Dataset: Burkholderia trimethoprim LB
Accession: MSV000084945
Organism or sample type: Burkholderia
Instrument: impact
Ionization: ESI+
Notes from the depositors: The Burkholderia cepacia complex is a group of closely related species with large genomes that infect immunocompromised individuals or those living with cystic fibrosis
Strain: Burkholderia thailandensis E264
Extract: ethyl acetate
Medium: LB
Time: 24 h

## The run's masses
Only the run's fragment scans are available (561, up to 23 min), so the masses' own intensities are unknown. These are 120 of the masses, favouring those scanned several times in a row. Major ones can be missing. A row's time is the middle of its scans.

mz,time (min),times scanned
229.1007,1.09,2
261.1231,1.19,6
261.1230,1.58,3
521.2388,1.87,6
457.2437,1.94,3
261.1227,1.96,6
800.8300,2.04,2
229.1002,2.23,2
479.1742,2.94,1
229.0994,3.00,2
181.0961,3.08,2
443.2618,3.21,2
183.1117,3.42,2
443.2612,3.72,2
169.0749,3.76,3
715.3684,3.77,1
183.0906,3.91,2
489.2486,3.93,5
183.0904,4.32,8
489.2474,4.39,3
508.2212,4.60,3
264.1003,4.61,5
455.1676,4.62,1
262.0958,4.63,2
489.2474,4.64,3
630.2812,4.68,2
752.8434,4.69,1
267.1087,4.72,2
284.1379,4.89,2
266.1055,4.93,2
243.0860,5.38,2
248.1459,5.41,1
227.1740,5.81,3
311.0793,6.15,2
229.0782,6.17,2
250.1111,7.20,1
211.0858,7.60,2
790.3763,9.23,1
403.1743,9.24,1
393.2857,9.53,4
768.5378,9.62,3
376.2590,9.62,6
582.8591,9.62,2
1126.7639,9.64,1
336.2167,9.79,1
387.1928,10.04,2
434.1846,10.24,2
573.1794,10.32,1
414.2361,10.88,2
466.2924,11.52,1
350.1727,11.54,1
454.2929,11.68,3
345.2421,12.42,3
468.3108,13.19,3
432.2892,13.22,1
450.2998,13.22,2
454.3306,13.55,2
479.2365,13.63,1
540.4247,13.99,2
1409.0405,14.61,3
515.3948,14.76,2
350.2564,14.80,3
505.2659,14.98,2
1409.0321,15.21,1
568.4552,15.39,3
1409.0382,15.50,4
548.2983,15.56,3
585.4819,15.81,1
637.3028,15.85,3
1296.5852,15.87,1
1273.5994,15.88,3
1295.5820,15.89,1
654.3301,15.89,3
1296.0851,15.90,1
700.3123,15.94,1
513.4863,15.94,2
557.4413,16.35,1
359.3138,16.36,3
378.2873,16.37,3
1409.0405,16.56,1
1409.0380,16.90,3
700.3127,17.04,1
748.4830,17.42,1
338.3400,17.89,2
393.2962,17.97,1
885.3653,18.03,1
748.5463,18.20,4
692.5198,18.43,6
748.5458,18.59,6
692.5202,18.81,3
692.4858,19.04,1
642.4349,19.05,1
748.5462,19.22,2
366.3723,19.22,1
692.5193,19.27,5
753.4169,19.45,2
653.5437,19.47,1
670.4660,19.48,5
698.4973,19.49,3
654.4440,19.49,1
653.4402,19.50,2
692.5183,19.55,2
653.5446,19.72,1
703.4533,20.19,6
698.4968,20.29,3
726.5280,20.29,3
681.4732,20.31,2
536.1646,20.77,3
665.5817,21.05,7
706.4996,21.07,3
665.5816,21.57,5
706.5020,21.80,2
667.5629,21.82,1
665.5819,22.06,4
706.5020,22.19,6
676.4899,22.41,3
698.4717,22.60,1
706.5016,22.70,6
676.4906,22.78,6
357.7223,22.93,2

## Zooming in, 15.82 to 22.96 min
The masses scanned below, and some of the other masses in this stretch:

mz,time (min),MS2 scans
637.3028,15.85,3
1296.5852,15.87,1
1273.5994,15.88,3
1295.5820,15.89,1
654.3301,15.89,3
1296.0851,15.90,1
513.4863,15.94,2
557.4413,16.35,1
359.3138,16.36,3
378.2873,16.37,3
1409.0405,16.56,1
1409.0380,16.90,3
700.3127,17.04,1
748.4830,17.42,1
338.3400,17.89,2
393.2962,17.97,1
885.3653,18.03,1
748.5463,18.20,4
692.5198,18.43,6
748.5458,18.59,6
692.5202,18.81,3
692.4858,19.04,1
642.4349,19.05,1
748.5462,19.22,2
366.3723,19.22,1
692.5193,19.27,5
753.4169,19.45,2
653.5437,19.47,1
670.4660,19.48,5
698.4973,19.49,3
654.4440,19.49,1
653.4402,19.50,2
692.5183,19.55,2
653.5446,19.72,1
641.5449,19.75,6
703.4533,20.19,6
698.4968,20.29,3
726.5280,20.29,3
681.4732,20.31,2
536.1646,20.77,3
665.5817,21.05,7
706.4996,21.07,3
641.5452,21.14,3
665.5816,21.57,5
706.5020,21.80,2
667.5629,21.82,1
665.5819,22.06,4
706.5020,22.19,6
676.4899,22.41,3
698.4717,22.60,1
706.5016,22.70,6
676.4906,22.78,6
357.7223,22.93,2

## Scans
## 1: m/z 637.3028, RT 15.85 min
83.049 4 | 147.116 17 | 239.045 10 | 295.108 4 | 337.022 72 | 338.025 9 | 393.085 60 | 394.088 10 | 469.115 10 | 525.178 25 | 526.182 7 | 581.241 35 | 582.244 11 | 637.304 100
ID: Ion formula probably C33H51O8P2+. Estimated probability 0.58.
Peak assignments:
  83.049: C5H7O+
  147.116: C11H15+
  393.085: C15H23O8P2+
  469.115: C21H27O8P2+ loss of C12H24
  525.178: C25H35O8P2+ loss of C8H16
  581.241: C29H43O8P2+ loss of C4H8
  637.304: C33H51O8P2+ precursor

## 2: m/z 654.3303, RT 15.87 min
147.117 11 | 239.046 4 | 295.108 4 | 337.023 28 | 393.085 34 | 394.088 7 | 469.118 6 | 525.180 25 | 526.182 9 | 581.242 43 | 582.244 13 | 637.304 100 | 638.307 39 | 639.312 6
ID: Ion formula probably C33H54NO8P2+. The call may need more than this one scan. Estimated probability 0.58.
Chance of each structure for C33H50O8P2 [M+NH4]+:
  0.30 CC(C)(C)c1ccc(OP2(=O)OCC3(CO2)COP(=O)(Oc2ccc(C(C)(C)C)cc2C(C)(C)C)OC3)c(C(C)(C)C)c1
  0.70 other
Peak assignments:
  147.117: C11H15+
  393.085: C15H23O8P2+
  469.118: C21H27O8P2+ loss of C12H27N
  525.180: C25H35O8P2+ loss of C8H19N
  581.242: C29H43O8P2+ loss of C4H11N
  637.304: C33H51O8P2+ loss of NH3

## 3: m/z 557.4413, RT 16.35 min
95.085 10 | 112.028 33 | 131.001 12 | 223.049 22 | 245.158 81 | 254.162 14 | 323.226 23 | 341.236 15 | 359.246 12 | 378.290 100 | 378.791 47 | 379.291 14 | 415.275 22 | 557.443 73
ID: By mass alone: 95.085 C7H11+. Formula: undetermined. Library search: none.

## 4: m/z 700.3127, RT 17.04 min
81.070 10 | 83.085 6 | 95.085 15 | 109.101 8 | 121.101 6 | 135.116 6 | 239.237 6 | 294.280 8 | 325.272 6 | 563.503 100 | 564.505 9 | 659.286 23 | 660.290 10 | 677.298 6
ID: By mass alone: 109.101 C8H13+, 83.085 C6H11+. Formula: undetermined. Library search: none.

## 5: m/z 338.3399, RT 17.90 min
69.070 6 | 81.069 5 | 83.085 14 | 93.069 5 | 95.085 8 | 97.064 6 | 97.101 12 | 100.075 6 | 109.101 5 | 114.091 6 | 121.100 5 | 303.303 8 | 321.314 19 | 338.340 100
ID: Ion C22H44NO+, likely [M+H]+ of C22H43NO; structure open. Estimated probability 0.96.
Peak assignments:
  69.070: C5H9+
  81.069: C6H9+
  83.085: C6H11+
  93.069: C7H9+
  95.085: C7H11+
  97.064: C6H9O+
  97.101: C7H13+
  100.075: C5H10NO+
  109.101: C8H13+
  114.091: C6H12NO+
  121.100: C9H13+
  303.303: C22H39+ loss of H2O + NH3
  321.314: C22H41O+ loss of NH3
  338.340: C22H44NO+ precursor

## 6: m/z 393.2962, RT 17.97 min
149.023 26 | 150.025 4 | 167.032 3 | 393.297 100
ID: Ion C22H42NaO4+, likely [M+Na]+ of C22H42O4; structure open.

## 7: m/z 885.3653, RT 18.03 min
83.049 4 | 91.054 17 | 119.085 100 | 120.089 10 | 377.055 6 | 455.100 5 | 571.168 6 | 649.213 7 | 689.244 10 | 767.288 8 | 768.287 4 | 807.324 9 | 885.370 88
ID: [M+H]+ of C53H58O8P2; best candidate, uncertain: CC(C)(c1ccccc1)c1ccc(OP2(=O)OCC3(CO2)COP(=O)(Oc2ccc(C(C)(C)c4ccccc4)cc2C(C)(C)c2ccccc2)OC3)c(C(C)(C)c2ccccc2)c1. This scan alone may not settle the call. Estimated probability 0.51.
Chance of each structure for C53H58O8P2 [M+H]+:
  0.51 CC(C)(c1ccccc1)c1ccc(OP2(=O)OCC3(CO2)COP(=O)(Oc2ccc(C(C)(C)c4ccccc4)cc2C(C)(C)c2ccccc2)OC3)c(C(C)(C)c2ccccc2)c1
  0.49 other
Peak assignments:
  91.054: C7H7+
  119.085: C9H11+
  807.324: C47H53O8P2+ loss of C6H6
  885.370: C53H59O8P2+ precursor

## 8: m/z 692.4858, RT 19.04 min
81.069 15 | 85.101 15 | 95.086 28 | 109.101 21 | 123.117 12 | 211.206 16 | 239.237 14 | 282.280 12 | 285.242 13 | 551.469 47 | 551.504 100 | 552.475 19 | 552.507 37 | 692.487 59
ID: Ion formula probably C36H71NO9P+. Estimated probability 0.54.
Peak assignments:
  81.069: C6H9+
  85.101: C6H13+
  95.086: C7H11+
  109.101: C8H13+
  123.117: C9H15+
  211.206: C14H27O+
  239.237: C16H31O+
  282.280: C18H36NO+
  285.242: C17H33O3+
  551.469: C34H63O5+ loss of C2H8NO4P
  551.504: C35H67O4+ loss of CH4NO5P
  692.487: C36H71NO9P+ precursor

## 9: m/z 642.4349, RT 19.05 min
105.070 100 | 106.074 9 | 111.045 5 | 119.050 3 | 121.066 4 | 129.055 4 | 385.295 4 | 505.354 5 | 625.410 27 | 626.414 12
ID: Ion formula probably C38H60NO7+. Estimated probability 0.63.
Chance of each structure for C38H56O7 [M+NH4]+:
  0.16 CCCCCCCCCCCCCCCC(=O)OCC(O)C1OC(c2ccc(C)cc2)OC2COC(c3ccc(C)cc3)OC21 (in silico)
  0.84 other
Peak assignments:
  105.070: C8H9+
  111.045: C6H7O2+
  129.055: C6H9O3+
  505.354: C30H49O6+ loss of C8H11NO
  625.410: C38H57O7+ loss of NH3

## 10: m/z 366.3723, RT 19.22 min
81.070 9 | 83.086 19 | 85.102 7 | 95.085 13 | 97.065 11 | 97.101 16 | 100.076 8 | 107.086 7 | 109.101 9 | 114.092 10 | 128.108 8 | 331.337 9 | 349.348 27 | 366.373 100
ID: Tentatively the lipid FA 24:1 amide (C24H47NO, [M+H]+). Estimated probability 0.56.
Peak assignments:
  81.070: C6H9+
  83.086: C6H11+
  85.102: C6H13+
  95.085: C7H11+
  97.065: C6H9O+
  97.101: C7H13+
  100.076: C5H10NO+
  107.086: C8H11+
  109.101: C8H13+
  114.092: C6H12NO+
  128.108: C7H14NO+
  331.337: C24H43+ loss of H2O + NH3
  349.348: C24H45O+ loss of NH3
  366.373: C24H48NO+ precursor

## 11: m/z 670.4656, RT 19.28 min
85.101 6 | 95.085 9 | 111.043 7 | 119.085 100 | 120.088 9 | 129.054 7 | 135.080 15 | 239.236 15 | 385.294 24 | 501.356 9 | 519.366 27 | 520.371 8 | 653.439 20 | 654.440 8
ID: Ion formula probably C40H64NO7+. Estimated probability 0.70.
Chance of each structure for C40H60O7 [M+NH4]+:
  0.11 CCCCCCCCCCCCCCCC(=O)OCC(O)C1OC(c2ccc(C)c(C)c2)OC2COC(c3ccc(C)c(C)c3)OC21 (in silico)
  0.03 CCCCCCCCCCCCCCCC(=O)OC(CO)C1OC(c2ccc(C)c(C)c2)OC2COC(c3ccc(C)c(C)c3)OC21 (in silico)
  0.86 other
Peak assignments:
  85.101: C6H13+
  95.085: C7H11+
  111.043: C6H7O2+
  119.085: C9H11+
  129.054: C6H9O3+
  135.080: C9H11O+
  239.236: C16H31O+
  385.294: C22H41O5+
  501.356: C31H49O5+ loss of C9H15NO2
  519.366: C31H51O6+ loss of C9H13NO
  653.439: C40H61O7+ loss of NH3

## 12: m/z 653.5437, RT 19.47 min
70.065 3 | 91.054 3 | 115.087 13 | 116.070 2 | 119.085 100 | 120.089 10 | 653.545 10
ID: Composition C38H73N2O6+; not identified further. This scan alone may not settle the call. Estimated probability 0.95.
Peak assignments:
  115.087: C5H11N2O+
  119.085: C9H11+
  653.545: C38H73N2O6+ precursor

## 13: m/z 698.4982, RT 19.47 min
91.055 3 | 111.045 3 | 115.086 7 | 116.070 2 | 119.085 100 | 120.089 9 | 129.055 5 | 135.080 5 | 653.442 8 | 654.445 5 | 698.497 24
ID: Tentatively CCCCCCCCCCCCCCCCCC(=O)OCC(O)C1OC(c2ccc(C)c(C)c2)OC2COC(c3ccc(C)c(C)c3)OC21 or a related isomer (C42H64O7, [M+NH4]+). This scan alone may not settle the call. Estimated probability 0.51.
Chance of each structure for C42H64O7 [M+NH4]+:
  0.34 CCCCCCCCCCCCCCCCCC(=O)OCC(O)C1OC(c2ccc(C)c(C)c2)OC2COC(c3ccc(C)c(C)c3)OC21
  0.66 other
Peak assignments:
  119.085: C9H11+
  129.055: C6H9O3+
  135.080: C9H11O+
  653.442: C40H61O7+ loss of C2H7N
  698.497: C42H68NO7+ precursor

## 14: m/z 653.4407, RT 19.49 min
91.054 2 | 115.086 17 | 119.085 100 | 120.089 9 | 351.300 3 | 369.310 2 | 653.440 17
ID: Ion formula probably C40H61O7+. Another ion of the same compound would help confirm this. Estimated probability 0.75.
Peak assignments:
  119.085: C9H11+
  653.440: C40H61O7+ precursor

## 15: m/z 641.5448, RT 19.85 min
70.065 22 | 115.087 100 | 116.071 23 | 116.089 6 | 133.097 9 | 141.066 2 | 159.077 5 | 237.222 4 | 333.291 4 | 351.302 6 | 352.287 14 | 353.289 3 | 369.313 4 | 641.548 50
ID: Ion C37H73N2O6+, likely [M+H]+ of C37H72N2O6; structure open. Estimated probability 0.83.
Peak assignments:
  70.065: C4H8N+
  115.087: C5H11N2O+
  116.071: C5H10NO2+
  133.097: C5H13N2O2+
  159.077: C6H11N2O3+
  237.222: C16H29O+
  641.548: C37H73N2O6+ precursor

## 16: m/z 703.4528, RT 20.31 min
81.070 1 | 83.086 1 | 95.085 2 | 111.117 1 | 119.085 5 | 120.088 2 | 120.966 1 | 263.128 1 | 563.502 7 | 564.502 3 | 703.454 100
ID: Ion formula probably C42H64NaO7+. Another ion of the same compound would help confirm this.

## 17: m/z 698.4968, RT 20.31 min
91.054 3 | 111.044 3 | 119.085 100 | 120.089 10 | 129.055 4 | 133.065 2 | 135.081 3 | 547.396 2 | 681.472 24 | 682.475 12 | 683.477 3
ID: Ion C42H68NO7+, likely [M+NH4]+ of C42H64O7; structure open. Estimated probability 0.72.
Chance of each structure for C42H64O7 [M+NH4]+:
  0.33 CCCCCCCCCCCCCCCCCC(=O)OCC(O)C1OC(c2ccc(C)c(C)c2)OC2COC(c3ccc(C)c(C)c3)OC21
  0.67 other
Peak assignments:
  119.085: C9H11+
  681.472: C42H65O7+ loss of NH3

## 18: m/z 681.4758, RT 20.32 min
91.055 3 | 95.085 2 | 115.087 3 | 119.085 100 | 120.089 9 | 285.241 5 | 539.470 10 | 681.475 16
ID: Appears at about the same time as scan 17, and together they fit one molecule, C42H64O7, as [M+NH4]+ there and [M+H]+ here. That would make the ion C42H65O7+.
Peak assignments:
  119.085: C9H11+
  285.241: C17H33O3+
  681.475: C42H65O7+ precursor

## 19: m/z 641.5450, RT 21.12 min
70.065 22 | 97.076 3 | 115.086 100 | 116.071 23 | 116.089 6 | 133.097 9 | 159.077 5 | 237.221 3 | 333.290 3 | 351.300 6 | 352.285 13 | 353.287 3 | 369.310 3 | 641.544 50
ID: Ion C37H73N2O6+, likely [M+H]+ of C37H72N2O6; structure open. Estimated probability 0.83. Class: Carboxylic acids and derivatives.
Peak assignments:
  70.065: C4H8N+
  115.086: C5H11N2O+
  116.071: C5H10NO2+
  133.097: C5H13N2O2+
  159.077: C6H11N2O3+
  352.285: C21H38NO3+
  641.544: C37H73N2O6+ precursor

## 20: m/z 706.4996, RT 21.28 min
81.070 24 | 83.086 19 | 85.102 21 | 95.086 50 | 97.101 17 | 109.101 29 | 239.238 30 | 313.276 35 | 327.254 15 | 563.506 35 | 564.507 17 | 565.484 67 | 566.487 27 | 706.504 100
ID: Tentatively the lipid PE 32:1;O (C37H72NO9P, [M+H]+). Estimated probability 0.78.
Peak assignments:
  81.070: C6H9+
  83.086: C6H11+
  85.102: C6H13+
  95.086: C7H11+
  97.101: C7H13+
  109.101: C8H13+
  239.238: C16H31O+
  327.254: C19H35O4+
  563.506: C36H67O4+ loss of CH6NO5P
  565.484: C35H65O5+ loss of C2H8NO4P
  706.504: C37H73NO9P+ precursor

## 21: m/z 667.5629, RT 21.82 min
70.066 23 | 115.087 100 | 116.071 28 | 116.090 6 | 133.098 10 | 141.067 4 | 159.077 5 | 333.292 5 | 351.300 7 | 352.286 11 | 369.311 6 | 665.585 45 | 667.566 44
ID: Ion C39H75N2O6+, likely [M+H]+ of C39H74N2O6; structure open. Estimated probability 0.86. Class: Carboxylic acids and derivatives.
Chance of each structure for C39H74N2O6 [M+H]+:
  0.11 CCCCCCC=CCCCCCCCC(O)CC(=O)OC(CCCCCCCCCCCCC)CC(=O)NC(CCCN)C(=O)O (in silico)
  0.89 other
Peak assignments:
  70.066: C4H8N+
  115.087: C5H11N2O+
  116.071: C5H10NO2+
  133.098: C5H13N2O2+
  141.067: C6H9N2O2+
  159.077: C6H11N2O3+
  333.292: C21H37N2O+
  369.311: C21H41N2O3+
  667.566: C39H75N2O6+ precursor

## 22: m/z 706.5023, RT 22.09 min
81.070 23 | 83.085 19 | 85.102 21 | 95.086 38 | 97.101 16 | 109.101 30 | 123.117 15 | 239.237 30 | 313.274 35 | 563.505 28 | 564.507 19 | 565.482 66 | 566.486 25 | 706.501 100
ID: Tentatively CCCCCCCCCCCCCCCC(=O)NCCOP(=O)(O)OCC(COC(=O)CCCCC)OC(=O)CCCCCCCCC or a related isomer (C37H72NO9P, [M+H]+). Estimated probability 0.52.
Peak assignments:
  81.070: C6H9+
  83.085: C6H11+
  85.102: C6H13+
  95.086: C7H11+
  97.101: C7H13+
  109.101: C8H13+
  123.117: C9H15+
  239.237: C16H31O+
  313.274: C19H37O3+
  563.505: C36H67O4+ loss of CH6NO5P
  565.482: C35H65O5+ loss of C2H8NO4P
  706.501: C37H73NO9P+ precursor

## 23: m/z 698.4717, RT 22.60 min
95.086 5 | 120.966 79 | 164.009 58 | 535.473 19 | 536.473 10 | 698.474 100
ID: Composition C36H70NNaO8P+; not identified further. Estimated probability 0.99.
Peak assignments:
  95.086: C7H11+
  698.474: C36H70NNaO8P+ precursor

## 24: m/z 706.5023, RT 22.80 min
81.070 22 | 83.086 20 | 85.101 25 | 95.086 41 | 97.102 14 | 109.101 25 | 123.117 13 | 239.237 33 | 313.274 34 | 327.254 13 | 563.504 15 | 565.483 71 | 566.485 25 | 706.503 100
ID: Tentatively CCCCCCCCCCCCCCCC(=O)NCCOP(=O)(O)OCC(COC(=O)CCCCC)OC(=O)CCCCCCCCC or a related isomer (C37H72NO9P, [M+H]+). Estimated probability 0.52.
Peak assignments:
  81.070: C6H9+
  83.086: C6H11+
  85.101: C6H13+
  95.086: C7H11+
  97.102: C7H13+
  109.101: C8H13+
  123.117: C9H15+
  239.237: C16H31O+
  313.274: C19H37O3+
  563.504: C36H67O4+ loss of CH6NO5P
  565.483: C35H65O5+ loss of C2H8NO4P
  706.503: C37H73NO9P+ precursor

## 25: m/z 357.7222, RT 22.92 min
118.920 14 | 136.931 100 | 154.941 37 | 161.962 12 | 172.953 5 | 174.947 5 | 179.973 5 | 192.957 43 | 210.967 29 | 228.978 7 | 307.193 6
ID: Reads as inorganic or metal-containing ion. Estimated probability 0.80.

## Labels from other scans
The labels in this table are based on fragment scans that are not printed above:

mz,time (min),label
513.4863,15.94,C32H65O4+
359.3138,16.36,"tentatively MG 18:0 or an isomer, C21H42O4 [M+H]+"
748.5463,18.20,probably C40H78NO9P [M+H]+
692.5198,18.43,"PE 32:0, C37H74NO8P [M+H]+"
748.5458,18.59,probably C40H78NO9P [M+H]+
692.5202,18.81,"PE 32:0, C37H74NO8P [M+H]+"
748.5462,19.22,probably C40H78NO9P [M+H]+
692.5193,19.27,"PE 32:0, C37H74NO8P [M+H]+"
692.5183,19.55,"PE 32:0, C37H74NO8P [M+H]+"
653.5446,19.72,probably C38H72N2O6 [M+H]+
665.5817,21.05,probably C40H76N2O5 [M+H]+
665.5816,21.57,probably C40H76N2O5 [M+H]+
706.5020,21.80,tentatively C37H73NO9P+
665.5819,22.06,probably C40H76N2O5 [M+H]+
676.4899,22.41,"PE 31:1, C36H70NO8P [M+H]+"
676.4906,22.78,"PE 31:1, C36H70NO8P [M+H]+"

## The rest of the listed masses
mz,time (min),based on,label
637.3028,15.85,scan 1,tentatively C33H51O8P2+
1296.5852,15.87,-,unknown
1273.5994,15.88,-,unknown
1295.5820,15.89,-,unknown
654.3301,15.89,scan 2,tentatively C33H54NO8P2+
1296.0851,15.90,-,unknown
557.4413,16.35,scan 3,unknown
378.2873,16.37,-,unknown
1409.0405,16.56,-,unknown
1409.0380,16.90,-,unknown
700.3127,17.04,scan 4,unknown
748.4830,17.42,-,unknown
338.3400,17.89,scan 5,probably C22H43NO [M+H]+
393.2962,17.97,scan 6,probably C22H42O4 [M+Na]+
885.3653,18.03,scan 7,"tentatively CC(C)(c1ccccc1)c1ccc(OP2(=O)OCC3(CO2)COP(=O)(Oc2ccc(C(C)(C)c4ccccc4)cc2C(C)(C)c2ccccc2)OC3)c(C(C)(C)c2ccccc2)c1, C53H58O8P2 [M+H]+, usually a lab contaminant"
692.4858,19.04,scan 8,tentatively C36H71NO9P+
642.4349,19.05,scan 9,tentatively C38H60NO7+
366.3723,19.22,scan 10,"tentatively FA 24:1 amide, C24H47NO [M+H]+, usually a lab contaminant"
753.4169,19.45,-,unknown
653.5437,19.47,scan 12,probably C38H73N2O6+
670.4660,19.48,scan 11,tentatively C40H64NO7+
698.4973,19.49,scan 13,"tentatively CCCCCCCCCCCCCCCCCC(=O)OCC(O)C1OC(c2ccc(C)c(C)c2)OC2COC(c3ccc(C)c(C)c3)OC21 or an isomer, C42H64O7 [M+NH4]+"
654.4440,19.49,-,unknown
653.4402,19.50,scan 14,tentatively C40H61O7+
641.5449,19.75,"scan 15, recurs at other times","probably C37H72N2O6 [M+H]+ (perhaps background, or a peak's tail)"
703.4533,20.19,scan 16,tentatively C42H64NaO7+
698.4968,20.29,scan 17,probably C42H64O7 [M+NH4]+
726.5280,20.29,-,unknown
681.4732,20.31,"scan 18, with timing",probably [M+H]+ of the molecule that gives 698.4968 (C42H64O7)
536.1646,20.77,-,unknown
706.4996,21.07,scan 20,"tentatively PE 32:1;O, C37H72NO9P [M+H]+"
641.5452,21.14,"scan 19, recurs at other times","probably C37H72N2O6 [M+H]+ (perhaps background, or a peak's tail)"
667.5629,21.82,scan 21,probably C39H74N2O6 [M+H]+
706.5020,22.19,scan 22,"tentatively CCCCCCCCCCCCCCCC(=O)NCCOP(=O)(O)OCC(COC(=O)CCCCC)OC(=O)CCCCCCCCC or an isomer, C37H72NO9P [M+H]+"
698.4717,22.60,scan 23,C36H70NNaO8P+
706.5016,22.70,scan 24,"tentatively CCCCCCCCCCCCCCCC(=O)NCCOP(=O)(O)OCC(COC(=O)CCCCC)OC(=O)CCCCCCCCC or an isomer, C37H72NO9P [M+H]+"
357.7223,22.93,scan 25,probably an inorganic or metal-containing ion

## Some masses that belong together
- At 20.29 min, 2 masses probably come from one molecule, C42H64O7: 698.4968 [M+NH4]+ and 681.4732 [M+H]+.